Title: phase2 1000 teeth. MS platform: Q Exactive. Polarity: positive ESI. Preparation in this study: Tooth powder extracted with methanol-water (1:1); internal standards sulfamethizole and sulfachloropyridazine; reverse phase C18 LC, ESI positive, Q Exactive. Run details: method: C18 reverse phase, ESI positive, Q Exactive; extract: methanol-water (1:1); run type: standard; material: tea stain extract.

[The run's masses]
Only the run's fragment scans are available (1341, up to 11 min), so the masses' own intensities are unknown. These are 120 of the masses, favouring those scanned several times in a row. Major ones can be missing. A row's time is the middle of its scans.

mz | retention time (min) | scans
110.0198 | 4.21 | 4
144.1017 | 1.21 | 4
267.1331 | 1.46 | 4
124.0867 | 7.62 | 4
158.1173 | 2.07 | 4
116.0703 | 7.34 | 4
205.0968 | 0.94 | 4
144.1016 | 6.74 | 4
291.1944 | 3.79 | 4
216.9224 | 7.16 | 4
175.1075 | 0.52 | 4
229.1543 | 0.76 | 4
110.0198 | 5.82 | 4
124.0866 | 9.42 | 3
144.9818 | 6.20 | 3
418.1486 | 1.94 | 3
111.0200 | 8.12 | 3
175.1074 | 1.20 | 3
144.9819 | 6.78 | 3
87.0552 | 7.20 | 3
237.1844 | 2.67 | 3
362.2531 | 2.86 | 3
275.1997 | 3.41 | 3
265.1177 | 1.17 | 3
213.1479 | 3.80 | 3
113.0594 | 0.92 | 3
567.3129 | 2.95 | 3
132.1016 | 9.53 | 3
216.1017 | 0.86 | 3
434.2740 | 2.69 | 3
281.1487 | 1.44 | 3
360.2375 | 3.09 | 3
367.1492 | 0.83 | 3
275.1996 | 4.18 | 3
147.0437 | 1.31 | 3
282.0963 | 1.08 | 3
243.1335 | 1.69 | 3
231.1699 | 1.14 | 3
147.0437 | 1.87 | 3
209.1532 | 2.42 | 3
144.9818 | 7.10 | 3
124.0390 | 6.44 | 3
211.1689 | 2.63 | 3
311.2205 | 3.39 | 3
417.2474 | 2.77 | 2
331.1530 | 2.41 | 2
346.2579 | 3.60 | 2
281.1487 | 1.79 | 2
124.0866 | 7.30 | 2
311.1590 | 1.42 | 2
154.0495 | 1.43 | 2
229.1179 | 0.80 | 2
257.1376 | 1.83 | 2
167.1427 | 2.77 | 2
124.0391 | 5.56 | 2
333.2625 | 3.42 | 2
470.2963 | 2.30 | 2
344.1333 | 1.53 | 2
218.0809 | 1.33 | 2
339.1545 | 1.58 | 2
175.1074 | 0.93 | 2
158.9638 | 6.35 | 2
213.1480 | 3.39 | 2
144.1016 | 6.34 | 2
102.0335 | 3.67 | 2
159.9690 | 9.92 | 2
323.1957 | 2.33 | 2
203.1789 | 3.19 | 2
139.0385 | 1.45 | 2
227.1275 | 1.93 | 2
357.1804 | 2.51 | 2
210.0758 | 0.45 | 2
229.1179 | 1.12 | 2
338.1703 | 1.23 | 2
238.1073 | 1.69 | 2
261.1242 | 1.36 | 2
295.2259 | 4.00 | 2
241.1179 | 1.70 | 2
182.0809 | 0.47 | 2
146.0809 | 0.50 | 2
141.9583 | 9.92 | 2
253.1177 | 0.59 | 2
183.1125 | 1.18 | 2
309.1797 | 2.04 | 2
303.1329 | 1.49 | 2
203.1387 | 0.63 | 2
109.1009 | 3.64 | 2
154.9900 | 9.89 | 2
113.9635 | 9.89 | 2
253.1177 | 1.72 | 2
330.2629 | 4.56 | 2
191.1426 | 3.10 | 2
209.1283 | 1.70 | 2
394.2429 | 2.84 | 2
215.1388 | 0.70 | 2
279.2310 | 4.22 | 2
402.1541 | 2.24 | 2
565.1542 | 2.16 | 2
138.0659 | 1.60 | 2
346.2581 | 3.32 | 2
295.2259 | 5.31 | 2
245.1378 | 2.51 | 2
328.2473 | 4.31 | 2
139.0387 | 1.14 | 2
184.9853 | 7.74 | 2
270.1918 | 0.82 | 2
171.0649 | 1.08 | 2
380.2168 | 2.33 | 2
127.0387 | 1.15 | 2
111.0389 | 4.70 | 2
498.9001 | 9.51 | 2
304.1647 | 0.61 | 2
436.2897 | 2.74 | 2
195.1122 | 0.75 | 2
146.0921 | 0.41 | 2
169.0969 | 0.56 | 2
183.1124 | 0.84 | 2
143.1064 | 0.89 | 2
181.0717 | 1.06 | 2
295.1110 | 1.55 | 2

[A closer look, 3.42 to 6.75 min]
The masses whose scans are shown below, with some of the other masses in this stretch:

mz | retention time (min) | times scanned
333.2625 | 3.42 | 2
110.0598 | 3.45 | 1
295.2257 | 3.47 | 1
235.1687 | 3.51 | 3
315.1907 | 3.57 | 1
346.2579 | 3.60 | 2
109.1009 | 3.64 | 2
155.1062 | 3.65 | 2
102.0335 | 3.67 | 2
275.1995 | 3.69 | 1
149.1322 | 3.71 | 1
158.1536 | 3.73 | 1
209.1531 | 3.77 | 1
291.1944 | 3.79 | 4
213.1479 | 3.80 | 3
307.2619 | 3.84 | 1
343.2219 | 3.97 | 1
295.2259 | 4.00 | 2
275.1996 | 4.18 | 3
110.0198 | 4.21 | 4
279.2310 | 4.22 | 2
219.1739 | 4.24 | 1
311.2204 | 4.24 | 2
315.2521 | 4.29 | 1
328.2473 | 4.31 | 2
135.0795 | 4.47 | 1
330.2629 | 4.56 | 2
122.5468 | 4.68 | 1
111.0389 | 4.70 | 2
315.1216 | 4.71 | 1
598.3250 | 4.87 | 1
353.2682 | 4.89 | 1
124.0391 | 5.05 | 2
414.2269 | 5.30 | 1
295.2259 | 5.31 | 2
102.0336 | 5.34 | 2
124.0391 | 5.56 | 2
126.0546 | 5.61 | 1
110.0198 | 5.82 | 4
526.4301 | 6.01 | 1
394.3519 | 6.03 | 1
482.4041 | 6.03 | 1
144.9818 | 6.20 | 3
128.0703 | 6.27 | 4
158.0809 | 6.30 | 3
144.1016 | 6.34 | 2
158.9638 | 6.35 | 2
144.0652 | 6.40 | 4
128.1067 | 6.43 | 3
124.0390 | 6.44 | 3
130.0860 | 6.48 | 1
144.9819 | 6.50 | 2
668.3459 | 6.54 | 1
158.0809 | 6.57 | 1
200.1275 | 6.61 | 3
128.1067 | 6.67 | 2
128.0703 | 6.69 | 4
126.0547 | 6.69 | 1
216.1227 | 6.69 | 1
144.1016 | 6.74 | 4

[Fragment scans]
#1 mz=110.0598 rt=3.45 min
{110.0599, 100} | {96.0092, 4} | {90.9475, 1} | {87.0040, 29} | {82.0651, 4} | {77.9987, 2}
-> Best ion formula, uncertain: C6H8NO+.

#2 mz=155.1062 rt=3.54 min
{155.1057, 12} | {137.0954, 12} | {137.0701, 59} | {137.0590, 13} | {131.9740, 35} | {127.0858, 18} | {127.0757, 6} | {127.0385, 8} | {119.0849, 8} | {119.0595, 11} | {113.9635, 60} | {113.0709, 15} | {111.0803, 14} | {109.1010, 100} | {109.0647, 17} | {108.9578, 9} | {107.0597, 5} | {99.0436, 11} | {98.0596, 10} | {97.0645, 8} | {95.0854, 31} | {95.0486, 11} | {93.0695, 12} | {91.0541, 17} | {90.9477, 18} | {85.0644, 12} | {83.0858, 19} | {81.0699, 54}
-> Likely formula C9H14O2 ([M+H]+, ion C9H15O2+).
Annotated peaks:
- 81.0699 C6H9+ (loss of C3H6O2)
- 83.0858 C6H11+ (loss of C3H4O2)
- 85.0644 C5H9O+ (loss of C4H6O)
- 91.0541 C7H7+
- 93.0695 C7H9+ (loss of C2H6O2)
- 95.0486 C6H7O+ (loss of C3H8O)
- 95.0854 C7H11+ (loss of C2H4O2)
- 97.0645 C6H9O+ (loss of C3H6O)
- 99.0436 C5H7O2+ (loss of C4H8)
- 109.0647 C7H9O+ (loss of C2H6O)
- 109.1010 C8H13+ (loss of CH2O2)
- 111.0803 C7H11O+ (loss of C2H4O)
- 119.0849 C9H11+ (loss of 2 H2O)
- 127.0757 C7H11O2+ (loss of C2H4)
- 137.0954 C9H13O+ (loss of H2O)
- 155.1057 precursor
Possible structures for C9H14O2 [M+H]+ (probability):
- 4-Oxo-2-nonenal, CCCCCC(=O)C=CC=O: 6%
- 5-pentyl-3H-furan-2-one, CCCCCC1=CCC(=O)O1: 6%
- 2-propan-2-ylcyclohexane-1,4-dione, CC(C)C1CC(=O)CCC1=O: 3%
- not listed: 85%

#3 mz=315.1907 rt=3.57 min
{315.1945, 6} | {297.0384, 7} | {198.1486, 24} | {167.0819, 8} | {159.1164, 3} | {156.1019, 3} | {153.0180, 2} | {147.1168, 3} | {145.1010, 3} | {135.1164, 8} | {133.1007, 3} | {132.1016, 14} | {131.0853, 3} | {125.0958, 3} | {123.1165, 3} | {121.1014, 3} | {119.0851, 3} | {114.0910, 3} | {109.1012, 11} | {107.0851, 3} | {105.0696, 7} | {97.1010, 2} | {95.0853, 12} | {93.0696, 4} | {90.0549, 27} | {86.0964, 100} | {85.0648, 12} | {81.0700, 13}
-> Likely formula C15H26N2O5 ([M+H]+, ion C15H27N2O5+).
Annotated peaks:
- 81.0700 C6H9+
- 85.0648 C5H9O+
- 86.0964 C5H12N+
- 90.0549 C3H8NO2+
- 95.0853 C7H11+
- 105.0696 C8H9+
- 109.1012 C8H13+
- 132.1016 C6H14NO2+
- 135.1164 C10H15+
- 167.0819 C8H11N2O2+
- 198.1486 C11H20NO2+
- 315.1945 precursor

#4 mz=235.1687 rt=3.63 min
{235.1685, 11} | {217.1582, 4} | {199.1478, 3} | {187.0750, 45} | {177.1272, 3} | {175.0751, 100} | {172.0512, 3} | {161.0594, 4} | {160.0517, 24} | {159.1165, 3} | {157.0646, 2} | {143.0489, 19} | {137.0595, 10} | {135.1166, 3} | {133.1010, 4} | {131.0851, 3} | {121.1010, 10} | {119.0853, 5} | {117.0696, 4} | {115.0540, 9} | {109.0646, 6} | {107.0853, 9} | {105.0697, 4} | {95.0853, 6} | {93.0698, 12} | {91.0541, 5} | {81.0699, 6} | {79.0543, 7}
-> Composition C15H23O2+; not identified further. Much of the strong signal is not assigned to this ion.

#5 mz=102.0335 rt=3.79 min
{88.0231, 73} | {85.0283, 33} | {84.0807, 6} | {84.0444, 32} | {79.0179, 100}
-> Best ion formula, uncertain: C7H4N+. This ion alone may not settle the call. Much of the strong signal is not assigned to this ion.

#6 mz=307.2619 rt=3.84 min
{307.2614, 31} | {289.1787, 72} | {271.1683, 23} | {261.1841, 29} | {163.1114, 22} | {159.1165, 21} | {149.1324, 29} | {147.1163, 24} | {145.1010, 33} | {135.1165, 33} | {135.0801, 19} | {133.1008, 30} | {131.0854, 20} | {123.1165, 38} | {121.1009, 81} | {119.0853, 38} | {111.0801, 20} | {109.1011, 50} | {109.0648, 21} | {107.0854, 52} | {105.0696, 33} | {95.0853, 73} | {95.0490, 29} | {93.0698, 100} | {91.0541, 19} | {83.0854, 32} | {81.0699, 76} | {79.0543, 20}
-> Likely formula C20H34O2 ([M+H]+, ion C20H35O2+). Likely class: Fatty Acyls.
Annotated peaks:
- 79.0543 C6H7+
- 81.0699 C6H9+
- 83.0854 C6H11+
- 91.0541 C7H7+
- 93.0698 C7H9+
- 95.0490 C6H7O+
- 95.0853 C7H11+
- 105.0696 C8H9+
- 107.0854 C8H11+
- 109.0648 C7H9O+
- 109.1011 C8H13+
- 111.0801 C7H11O+
- 119.0853 C9H11+
- 121.1009 C9H13+
- 123.1165 C9H15+
- 131.0854 C10H11+
- 133.1008 C10H13+
- 135.0801 C9H11O+
- 135.1165 C10H15+
- 145.1010 C11H13+
- 147.1163 C11H15+
- 149.1324 C11H17+
- 159.1165 C12H15+
- 163.1114 C11H15O+
- 307.2614 precursor

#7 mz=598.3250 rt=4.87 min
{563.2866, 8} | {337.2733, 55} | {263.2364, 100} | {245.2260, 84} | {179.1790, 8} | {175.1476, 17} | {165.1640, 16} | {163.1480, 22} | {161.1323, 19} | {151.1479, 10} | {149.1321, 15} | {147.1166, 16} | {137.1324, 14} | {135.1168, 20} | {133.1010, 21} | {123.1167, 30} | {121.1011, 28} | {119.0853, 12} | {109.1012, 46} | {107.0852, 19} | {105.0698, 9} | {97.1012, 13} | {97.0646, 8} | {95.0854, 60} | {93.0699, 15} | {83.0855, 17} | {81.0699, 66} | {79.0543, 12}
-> Tentatively the lipid SQMG 18:2 (C27H48O11S, [M+NH4]+).
Annotated peaks:
- 79.0543 C6H7+
- 81.0699 C6H9+
- 83.0855 C6H11+
- 93.0699 C7H9+
- 95.0854 C7H11+
- 97.0646 C6H9O+
- 97.1012 C7H13+
- 105.0698 C8H9+
- 107.0852 C8H11+
- 109.1012 C8H13+
- 119.0853 C9H11+
- 121.1011 C9H13+
- 123.1167 C9H15+
- 133.1010 C10H13+
- 135.1168 C10H15+
- 137.1324 C10H17+
- 147.1166 C11H15+
- 149.1321 C11H17+
- 151.1479 C11H19+
- 161.1323 C12H17+
- 163.1480 C12H19+
- 165.1640 C12H21+
- 175.1476 C13H19+
- 179.1790 C13H23+
- 245.2260 C18H29+
- 263.2364 C18H31O+
- 337.2733 C21H37O3+
- 563.2866 C27H47O10S+ (loss of H2O + NH3)

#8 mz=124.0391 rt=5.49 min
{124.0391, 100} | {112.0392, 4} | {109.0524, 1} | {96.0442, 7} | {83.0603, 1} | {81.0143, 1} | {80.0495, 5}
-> Likely formula C6H5NO2 ([M+H]+, ion C6H6NO2+).
Annotated peaks:
- 80.0495 C5H6N+ (loss of CO2)
- 96.0442 C5H6NO+ (loss of CO)
- 124.0391 precursor

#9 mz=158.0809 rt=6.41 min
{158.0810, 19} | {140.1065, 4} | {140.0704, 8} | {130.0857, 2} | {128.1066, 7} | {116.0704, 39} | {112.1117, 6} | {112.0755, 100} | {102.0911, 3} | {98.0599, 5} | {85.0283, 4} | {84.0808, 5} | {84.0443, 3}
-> Likely formula C7H11NO3 ([M+H]+, ion C7H12NO3+).
Annotated peaks:
- 84.0808 C5H10N+ (loss of C2H2O3)
- 98.0599 C5H8NO+ (loss of C2H4O2)
- 112.0755 C6H10NO+ (loss of CH2O2)
- 116.0704 C5H10NO2+ (loss of C2H2O)
- 140.0704 C7H10NO2+ (loss of H2O)
- 158.0810 precursor
Possible structures for C7H11NO3 [M+H]+ (probability):
- N-acetylproline, CC(=O)N1CCCC1C(=O)O: 17%
- not listed: 83%

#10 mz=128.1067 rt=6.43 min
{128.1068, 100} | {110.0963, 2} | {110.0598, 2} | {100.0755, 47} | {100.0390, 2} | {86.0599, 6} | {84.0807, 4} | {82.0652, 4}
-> Composition C7H14NO+; not identified further.
Annotated peaks:
- 82.0652 C5H8N+ (loss of C2H6O)
- 84.0807 C5H10N+ (loss of C2H4O)
- 86.0599 C4H8NO+ (loss of C3H6)
- 100.0755 C5H10NO+ (loss of C2H4)
- 128.1068 precursor

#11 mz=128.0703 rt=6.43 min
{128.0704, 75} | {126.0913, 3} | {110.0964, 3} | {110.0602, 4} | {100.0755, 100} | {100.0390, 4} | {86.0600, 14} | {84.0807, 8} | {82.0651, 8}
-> Composition C6H10NO2+; not identified further.
Annotated peaks:
- 82.0651 C5H8N+ (loss of CH2O2)
- 84.0807 C5H10N+ (loss of CO2)
- 86.0600 C4H8NO+ (loss of C2H2O)
- 100.0390 C4H6NO2+ (loss of C2H4)
- 100.0755 C5H10NO+ (loss of CO)
- 128.0704 precursor

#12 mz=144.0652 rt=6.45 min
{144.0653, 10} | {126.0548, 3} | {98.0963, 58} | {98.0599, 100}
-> Likely formula C6H9NO3 ([M+H]+, ion C6H10NO3+).
Annotated peaks:
- 98.0599 C5H8NO+ (loss of CH2O2)
- 144.0653 precursor

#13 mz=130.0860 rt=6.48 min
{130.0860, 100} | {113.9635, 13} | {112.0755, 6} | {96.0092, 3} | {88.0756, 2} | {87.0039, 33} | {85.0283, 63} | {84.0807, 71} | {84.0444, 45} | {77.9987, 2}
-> Composition C6H12NO2+; not identified further.
Annotated peaks:
- 84.0444 C4H6NO+ (loss of C2H6O)
- 84.0807 C5H10N+ (loss of CH2O2)
- 85.0283 C4H5O2+ (loss of C2H7N)
- 112.0755 C6H10NO+ (loss of H2O)
- 130.0860 precursor

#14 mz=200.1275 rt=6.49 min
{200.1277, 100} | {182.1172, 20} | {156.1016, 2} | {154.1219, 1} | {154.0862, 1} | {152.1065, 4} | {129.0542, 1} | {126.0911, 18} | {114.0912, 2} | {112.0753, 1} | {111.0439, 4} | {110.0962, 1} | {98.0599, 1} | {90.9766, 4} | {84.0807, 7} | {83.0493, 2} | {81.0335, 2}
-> Composition C10H18NO3+; not identified further.
Annotated peaks:
- 81.0335 C5H5O+
- 83.0493 C5H7O+
- 84.0807 C5H10N+
- 110.0962 C7H12N+ (loss of C3H6O3)
- 111.0439 C6H7O2+ (loss of C4H11NO)
- 114.0912 C6H12NO+ (loss of C4H6O2)
- 126.0911 C7H12NO+ (loss of C3H6O2)
- 129.0542 C6H9O3+ (loss of C4H9N)
- 152.1065 C9H14NO+ (loss of CH4O2)
- 154.0862 C8H12NO2+ (loss of C2H6O)
- 156.1016 C8H14NO2+ (loss of C2H4O)
- 182.1172 C10H16NO2+ (loss of H2O)
- 200.1277 precursor

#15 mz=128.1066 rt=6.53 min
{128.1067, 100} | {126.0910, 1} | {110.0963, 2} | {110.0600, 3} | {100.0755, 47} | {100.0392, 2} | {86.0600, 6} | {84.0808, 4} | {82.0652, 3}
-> Composition C7H14NO+; not identified further.
Annotated peaks:
- 82.0652 C5H8N+ (loss of C2H6O)
- 84.0808 C5H10N+ (loss of C2H4O)
- 86.0600 C4H8NO+ (loss of C3H6)
- 100.0755 C5H10NO+ (loss of C2H4)
- 128.1067 precursor

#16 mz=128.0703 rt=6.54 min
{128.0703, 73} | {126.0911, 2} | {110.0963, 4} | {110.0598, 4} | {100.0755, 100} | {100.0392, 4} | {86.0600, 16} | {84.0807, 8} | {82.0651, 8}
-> Composition C6H10NO2+; not identified further.
Annotated peaks:
- 82.0651 C5H8N+ (loss of CH2O2)
- 84.0807 C5H10N+ (loss of CO2)
- 86.0600 C4H8NO+ (loss of C2H2O)
- 100.0392 C4H6NO2+ (loss of C2H4)
- 100.0755 C5H10NO+ (loss of CO)
- 110.0598 C6H8NO+ (loss of H2O)
- 128.0703 precursor

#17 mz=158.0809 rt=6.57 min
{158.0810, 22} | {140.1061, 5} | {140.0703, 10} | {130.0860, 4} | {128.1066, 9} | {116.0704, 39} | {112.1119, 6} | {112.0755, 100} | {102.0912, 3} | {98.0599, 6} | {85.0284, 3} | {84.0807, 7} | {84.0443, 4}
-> Likely formula C7H11NO3 ([M+H]+, ion C7H12NO3+).
Annotated peaks:
- 84.0807 C5H10N+ (loss of C2H2O3)
- 98.0599 C5H8NO+ (loss of C2H4O2)
- 112.0755 C6H10NO+ (loss of CH2O2)
- 116.0704 C5H10NO2+ (loss of C2H2O)
- 130.0860 C6H12NO2+ (loss of CO)
- 140.0703 C7H10NO2+ (loss of H2O)
- 158.0810 precursor
Possible structures for C7H11NO3 [M+H]+ (probability):
- N-acetylproline, CC(=O)N1CCCC1C(=O)O: 17%
- not listed: 83%

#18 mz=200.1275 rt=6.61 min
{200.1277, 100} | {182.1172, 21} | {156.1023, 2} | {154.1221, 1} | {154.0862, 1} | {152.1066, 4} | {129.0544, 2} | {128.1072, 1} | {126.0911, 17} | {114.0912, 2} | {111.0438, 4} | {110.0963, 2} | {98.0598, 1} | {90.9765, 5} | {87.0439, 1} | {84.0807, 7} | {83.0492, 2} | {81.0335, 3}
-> Composition C10H18NO3+; not identified further.
Annotated peaks:
- 81.0335 C5H5O+
- 83.0492 C5H7O+
- 84.0807 C5H10N+
- 87.0439 C4H7O2+
- 98.0598 C5H8NO+
- 110.0963 C7H12N+ (loss of C3H6O3)
- 111.0438 C6H7O2+ (loss of C4H11NO)
- 114.0912 C6H12NO+ (loss of C4H6O2)
- 126.0911 C7H12NO+ (loss of C3H6O2)
- 129.0544 C6H9O3+ (loss of C4H9N)
- 152.1066 C9H14NO+ (loss of CH4O2)
- 154.0862 C8H12NO2+ (loss of C2H6O)
- 154.1221 C9H16NO+ (loss of CH2O2)
- 156.1023 C8H14NO2+ (loss of C2H4O)
- 182.1172 C10H16NO2+ (loss of H2O)
- 200.1277 precursor

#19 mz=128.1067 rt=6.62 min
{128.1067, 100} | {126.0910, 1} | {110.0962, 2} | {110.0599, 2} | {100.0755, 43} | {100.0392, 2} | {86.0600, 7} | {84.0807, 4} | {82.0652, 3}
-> Composition C7H14NO+; not identified further.
Annotated peaks:
- 82.0652 C5H8N+ (loss of C2H6O)
- 84.0807 C5H10N+ (loss of C2H4O)
- 86.0600 C4H8NO+ (loss of C3H6)
- 100.0755 C5H10NO+ (loss of C2H4)
- 110.0962 C7H12N+ (loss of H2O)
- 128.1067 precursor

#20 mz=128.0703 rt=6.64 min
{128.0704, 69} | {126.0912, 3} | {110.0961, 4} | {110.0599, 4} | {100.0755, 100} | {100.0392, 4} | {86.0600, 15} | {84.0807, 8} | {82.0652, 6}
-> Composition C6H10NO2+; not identified further.
Annotated peaks:
- 82.0652 C5H8N+ (loss of CH2O2)
- 84.0807 C5H10N+ (loss of CO2)
- 86.0600 C4H8NO+ (loss of C2H2O)
- 100.0392 C4H6NO2+ (loss of C2H4)
- 100.0755 C5H10NO+ (loss of CO)
- 128.0704 precursor

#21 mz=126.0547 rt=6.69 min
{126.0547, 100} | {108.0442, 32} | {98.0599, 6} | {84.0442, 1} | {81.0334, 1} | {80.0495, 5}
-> Likely formula C6H7NO2 ([M+H]+, ion C6H8NO2+).
Annotated peaks:
- 80.0495 C5H6N+ (loss of CH2O2)
- 81.0334 C5H5O+ (loss of CH3NO)
- 98.0599 C5H8NO+ (loss of CO)
- 108.0442 C6H6NO+ (loss of H2O)
- 126.0547 precursor
Possible structures for C6H7NO2 [M+H]+ (probability):
- 4-Aminocatechol, Nc1ccc(O)c(O)c1: 11%
- 3-aminobenzene-1,2-diol, Nc1cccc(O)c1O: 3%
- 4-aminobenzene-1,3-diol, Nc1ccc(O)cc1O: 3%
- not listed: 83%

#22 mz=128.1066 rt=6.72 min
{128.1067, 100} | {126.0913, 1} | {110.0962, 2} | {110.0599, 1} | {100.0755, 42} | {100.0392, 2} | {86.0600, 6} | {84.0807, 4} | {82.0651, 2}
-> Composition C7H14NO+; not identified further.
Annotated peaks:
- 82.0651 C5H8N+ (loss of C2H6O)
- 84.0807 C5H10N+ (loss of C2H4O)
- 86.0600 C4H8NO+ (loss of C3H6)
- 100.0755 C5H10NO+ (loss of C2H4)
- 128.1067 precursor

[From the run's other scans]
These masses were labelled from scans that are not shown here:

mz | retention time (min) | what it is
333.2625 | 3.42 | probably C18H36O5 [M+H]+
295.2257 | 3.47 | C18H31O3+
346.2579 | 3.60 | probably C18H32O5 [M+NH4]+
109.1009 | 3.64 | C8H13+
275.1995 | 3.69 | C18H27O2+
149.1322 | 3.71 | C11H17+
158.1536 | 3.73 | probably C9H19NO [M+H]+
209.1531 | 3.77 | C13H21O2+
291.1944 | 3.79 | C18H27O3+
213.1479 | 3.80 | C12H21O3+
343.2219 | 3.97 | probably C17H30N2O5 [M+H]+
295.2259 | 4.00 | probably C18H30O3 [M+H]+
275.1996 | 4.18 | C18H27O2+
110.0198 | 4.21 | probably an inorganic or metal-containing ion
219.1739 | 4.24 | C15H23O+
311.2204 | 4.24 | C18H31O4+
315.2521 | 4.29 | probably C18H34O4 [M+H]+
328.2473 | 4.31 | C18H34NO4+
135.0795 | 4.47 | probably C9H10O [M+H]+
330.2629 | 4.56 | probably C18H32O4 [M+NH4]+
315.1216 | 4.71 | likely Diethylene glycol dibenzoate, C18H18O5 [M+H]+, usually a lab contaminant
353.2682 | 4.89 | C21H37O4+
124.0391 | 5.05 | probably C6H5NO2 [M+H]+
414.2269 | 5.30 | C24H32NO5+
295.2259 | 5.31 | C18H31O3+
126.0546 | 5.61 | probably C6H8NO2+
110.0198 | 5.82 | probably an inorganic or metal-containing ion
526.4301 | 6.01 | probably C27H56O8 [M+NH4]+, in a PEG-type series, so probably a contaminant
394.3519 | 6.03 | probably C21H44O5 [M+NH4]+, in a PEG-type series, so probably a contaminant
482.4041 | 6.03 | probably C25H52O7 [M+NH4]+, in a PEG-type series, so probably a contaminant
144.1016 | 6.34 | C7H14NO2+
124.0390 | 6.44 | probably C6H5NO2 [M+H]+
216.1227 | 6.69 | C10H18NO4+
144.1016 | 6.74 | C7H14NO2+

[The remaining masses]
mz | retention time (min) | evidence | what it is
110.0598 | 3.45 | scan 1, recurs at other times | tentatively C6H8NO+ (perhaps background, or a peak's tail)
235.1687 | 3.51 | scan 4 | probably C15H23O2+ (the spectrum may be mixed)
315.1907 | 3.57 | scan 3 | probably C15H26N2O5 [M+H]+
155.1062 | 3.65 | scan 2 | probably C9H14O2 [M+H]+
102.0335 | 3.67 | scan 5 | tentatively C7H4N+ (the spectrum may be mixed)
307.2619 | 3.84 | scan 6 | probably C20H34O2 [M+H]+
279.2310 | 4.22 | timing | probably [M+H-2H2O]+ of the molecule that gives 315.2521 (C18H34O4)
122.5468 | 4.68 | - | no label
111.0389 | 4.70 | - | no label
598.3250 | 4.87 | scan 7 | tentatively SQMG 18:2, C27H48O11S [M+NH4]+
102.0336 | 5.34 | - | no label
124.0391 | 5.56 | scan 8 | probably C6H5NO2 [M+H]+
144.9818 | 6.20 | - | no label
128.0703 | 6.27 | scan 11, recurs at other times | C6H10NO2+ (perhaps background, or a peak's tail)
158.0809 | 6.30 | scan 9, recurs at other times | probably C7H11NO3 [M+H]+ (perhaps background, or a peak's tail)
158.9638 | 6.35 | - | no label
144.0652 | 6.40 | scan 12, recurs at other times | probably C6H9NO3 [M+H]+ (perhaps background, or a peak's tail)
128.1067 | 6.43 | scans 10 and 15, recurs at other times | C7H14NO+ (perhaps background, or a peak's tail)
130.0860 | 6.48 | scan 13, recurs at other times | C6H12NO2+ (perhaps background, or a peak's tail)
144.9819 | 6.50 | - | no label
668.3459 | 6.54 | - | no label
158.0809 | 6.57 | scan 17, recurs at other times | probably C7H11NO3 [M+H]+ (perhaps background, or a peak's tail)
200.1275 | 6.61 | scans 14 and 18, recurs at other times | C10H18NO3+ (perhaps background, or a peak's tail)
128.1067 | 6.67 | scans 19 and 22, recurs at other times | C7H14NO+ (perhaps background, or a peak's tail)
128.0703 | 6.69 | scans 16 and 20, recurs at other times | C6H10NO2+ (perhaps background, or a peak's tail)
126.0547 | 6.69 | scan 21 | probably C6H7NO2 [M+H]+

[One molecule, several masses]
- At 4.29 min, 2 masses probably come from one molecule, C18H34O4: 315.2521 [M+H]+ and 279.2310 [M+H-2H2O]+.